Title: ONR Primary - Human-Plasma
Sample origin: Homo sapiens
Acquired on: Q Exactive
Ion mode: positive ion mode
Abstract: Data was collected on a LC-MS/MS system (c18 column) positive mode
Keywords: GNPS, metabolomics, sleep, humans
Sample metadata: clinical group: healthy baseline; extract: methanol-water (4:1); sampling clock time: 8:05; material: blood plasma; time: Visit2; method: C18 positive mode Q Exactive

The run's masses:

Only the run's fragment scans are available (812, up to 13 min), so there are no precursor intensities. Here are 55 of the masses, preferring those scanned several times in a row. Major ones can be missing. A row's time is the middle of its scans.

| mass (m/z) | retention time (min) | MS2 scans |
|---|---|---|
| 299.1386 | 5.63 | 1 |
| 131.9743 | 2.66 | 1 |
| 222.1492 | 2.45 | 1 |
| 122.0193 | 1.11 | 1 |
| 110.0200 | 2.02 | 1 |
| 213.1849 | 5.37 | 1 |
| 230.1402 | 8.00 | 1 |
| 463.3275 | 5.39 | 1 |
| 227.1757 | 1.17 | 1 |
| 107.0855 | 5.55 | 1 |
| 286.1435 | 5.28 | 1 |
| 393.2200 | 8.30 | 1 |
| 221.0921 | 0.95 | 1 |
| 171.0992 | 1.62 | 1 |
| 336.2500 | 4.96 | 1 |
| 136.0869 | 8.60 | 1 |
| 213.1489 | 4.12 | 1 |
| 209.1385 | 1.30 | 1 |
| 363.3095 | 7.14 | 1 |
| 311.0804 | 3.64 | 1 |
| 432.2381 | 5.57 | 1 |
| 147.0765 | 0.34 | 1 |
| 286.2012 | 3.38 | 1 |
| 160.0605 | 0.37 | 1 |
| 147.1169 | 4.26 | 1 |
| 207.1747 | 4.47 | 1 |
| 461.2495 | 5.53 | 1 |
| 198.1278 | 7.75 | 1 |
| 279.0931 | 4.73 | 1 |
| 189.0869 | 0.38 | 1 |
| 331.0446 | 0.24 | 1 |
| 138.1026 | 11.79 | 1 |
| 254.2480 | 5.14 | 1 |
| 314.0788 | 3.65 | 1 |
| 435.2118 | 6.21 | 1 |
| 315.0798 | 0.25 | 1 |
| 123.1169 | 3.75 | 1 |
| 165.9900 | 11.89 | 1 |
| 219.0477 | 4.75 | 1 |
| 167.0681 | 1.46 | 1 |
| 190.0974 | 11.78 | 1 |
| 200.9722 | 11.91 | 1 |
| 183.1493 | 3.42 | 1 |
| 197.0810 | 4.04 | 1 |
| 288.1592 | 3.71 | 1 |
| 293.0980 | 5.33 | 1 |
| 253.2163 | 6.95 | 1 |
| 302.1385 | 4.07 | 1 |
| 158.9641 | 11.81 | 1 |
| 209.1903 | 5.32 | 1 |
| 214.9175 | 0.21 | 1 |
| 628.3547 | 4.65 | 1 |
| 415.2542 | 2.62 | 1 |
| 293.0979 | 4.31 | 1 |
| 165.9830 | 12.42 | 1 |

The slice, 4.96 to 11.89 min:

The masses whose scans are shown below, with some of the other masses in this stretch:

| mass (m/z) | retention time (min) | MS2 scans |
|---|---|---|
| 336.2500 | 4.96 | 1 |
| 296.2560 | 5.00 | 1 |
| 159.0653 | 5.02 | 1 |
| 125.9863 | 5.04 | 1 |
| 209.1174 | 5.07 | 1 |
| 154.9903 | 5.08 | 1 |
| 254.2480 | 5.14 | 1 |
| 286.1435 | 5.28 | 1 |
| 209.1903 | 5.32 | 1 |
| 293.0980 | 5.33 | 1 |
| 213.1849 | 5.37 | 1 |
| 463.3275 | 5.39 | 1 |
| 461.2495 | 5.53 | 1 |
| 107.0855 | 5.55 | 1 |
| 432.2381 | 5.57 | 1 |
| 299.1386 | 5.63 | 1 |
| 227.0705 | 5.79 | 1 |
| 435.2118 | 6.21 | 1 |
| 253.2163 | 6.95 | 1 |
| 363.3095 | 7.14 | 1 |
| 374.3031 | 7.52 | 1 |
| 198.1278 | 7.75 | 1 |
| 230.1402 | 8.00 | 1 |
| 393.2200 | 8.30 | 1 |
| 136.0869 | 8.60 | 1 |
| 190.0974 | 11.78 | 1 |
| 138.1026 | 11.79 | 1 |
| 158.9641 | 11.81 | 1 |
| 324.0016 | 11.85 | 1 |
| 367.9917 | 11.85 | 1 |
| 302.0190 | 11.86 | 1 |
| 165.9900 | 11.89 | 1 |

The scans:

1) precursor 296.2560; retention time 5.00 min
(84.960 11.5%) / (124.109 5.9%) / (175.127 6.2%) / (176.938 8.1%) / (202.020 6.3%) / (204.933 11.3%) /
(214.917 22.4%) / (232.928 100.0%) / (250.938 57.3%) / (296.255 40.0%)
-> Reads as inorganic or metal-containing ion.

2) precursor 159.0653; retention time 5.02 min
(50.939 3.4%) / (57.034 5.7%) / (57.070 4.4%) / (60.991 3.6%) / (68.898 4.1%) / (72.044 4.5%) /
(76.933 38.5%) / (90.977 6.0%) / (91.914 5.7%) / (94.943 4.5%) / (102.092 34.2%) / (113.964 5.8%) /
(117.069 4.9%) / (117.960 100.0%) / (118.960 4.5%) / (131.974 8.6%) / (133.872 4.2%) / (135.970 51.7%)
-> Reads as inorganic or metal-containing ion. A better scan would help confirm this.

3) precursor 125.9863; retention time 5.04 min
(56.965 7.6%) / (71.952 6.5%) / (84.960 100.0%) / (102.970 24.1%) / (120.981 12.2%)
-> Likely calcium adduct ion: CaC3H4NO2+.

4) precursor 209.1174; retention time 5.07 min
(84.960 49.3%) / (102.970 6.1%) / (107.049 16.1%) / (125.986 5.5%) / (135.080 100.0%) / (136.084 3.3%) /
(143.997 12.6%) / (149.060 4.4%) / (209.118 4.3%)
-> Ion formula C12H17O3+; adduct and structure open. A better scan would help confirm this.

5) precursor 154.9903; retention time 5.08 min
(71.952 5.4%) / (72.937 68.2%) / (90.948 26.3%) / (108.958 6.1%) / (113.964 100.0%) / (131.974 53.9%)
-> Reads as inorganic or metal-containing ion.

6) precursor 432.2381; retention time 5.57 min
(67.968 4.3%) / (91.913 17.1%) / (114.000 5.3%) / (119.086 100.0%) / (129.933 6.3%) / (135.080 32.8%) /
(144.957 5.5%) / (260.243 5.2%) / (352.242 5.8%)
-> Ion formula probably C24H34NO6+.

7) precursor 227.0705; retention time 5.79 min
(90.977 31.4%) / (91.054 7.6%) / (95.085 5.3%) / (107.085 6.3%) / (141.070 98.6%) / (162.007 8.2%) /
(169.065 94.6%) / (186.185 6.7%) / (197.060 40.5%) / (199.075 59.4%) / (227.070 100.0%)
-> Ion formula C14H11O3+; adduct and structure open. Likely class: Benzodioxoles.

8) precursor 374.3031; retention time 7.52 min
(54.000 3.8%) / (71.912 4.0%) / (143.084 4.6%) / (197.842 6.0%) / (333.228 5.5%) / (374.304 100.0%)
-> Ion formula C22H41NNaO2+; adduct and structure open. Another ion of the same compound would help confirm this.

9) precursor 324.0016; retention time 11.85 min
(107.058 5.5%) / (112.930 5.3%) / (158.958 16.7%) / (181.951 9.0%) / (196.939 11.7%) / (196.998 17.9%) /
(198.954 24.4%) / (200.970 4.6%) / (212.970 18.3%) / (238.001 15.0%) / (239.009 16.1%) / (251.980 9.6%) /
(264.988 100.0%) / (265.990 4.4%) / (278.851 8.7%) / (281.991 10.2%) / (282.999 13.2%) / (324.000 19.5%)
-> Reads as inorganic or metal-containing ion. A better scan would help confirm this.

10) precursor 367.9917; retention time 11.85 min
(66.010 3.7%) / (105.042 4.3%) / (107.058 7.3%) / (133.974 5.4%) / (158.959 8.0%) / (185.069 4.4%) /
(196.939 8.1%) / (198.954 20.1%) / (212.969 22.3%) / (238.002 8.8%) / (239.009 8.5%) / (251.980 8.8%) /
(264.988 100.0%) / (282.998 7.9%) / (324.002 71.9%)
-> Likely iron adduct ion: FeC9H14NO11+.

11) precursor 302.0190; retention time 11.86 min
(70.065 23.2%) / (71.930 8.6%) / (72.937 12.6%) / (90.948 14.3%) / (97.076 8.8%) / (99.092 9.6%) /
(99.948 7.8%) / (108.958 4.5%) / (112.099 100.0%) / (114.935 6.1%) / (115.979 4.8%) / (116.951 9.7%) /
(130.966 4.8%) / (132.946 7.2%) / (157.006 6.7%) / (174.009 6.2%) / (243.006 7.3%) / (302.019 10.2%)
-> Low-mass fragments fit 99.092 C5H11N2+, 97.076 C5H9N2+, 70.065 C4H8N+.

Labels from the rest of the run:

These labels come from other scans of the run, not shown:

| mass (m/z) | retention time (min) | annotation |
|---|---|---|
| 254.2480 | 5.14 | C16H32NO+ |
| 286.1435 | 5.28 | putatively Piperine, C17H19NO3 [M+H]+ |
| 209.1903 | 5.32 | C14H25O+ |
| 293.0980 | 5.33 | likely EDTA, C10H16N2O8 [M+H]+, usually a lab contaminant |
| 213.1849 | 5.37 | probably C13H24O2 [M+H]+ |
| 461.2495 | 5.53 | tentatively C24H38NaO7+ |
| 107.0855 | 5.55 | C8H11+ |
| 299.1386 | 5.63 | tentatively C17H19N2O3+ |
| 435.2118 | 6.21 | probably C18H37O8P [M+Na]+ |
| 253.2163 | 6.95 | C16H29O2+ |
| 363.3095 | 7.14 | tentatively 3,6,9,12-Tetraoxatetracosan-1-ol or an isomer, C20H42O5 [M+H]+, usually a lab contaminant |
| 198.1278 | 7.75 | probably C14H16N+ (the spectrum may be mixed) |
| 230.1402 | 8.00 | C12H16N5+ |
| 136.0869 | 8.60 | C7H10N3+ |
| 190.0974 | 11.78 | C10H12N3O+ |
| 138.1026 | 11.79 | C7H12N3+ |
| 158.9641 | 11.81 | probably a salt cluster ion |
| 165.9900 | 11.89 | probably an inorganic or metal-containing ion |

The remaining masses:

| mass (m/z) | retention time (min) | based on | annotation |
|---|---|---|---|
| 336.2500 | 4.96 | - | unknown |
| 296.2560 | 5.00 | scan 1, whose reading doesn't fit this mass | unknown |
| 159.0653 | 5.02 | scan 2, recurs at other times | probably an inorganic or metal-containing ion (perhaps background, or a peak's tail) |
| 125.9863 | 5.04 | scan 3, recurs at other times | probably a calcium adduct ion (perhaps background, or a peak's tail) |
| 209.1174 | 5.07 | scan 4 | probably C12H17O3+ |
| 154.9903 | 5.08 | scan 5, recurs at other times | probably an inorganic or metal-containing ion (perhaps background, or a peak's tail) |
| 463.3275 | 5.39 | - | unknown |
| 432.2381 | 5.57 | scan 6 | tentatively C24H34NO6+ |
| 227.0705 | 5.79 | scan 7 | C14H11O3+ |
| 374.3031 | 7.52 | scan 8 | probably C22H41NNaO2+ |
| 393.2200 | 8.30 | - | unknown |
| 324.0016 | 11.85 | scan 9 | probably an inorganic or metal-containing ion |
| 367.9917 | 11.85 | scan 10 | probably an iron adduct ion |
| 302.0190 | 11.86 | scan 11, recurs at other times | unknown (perhaps background, or a peak's tail) |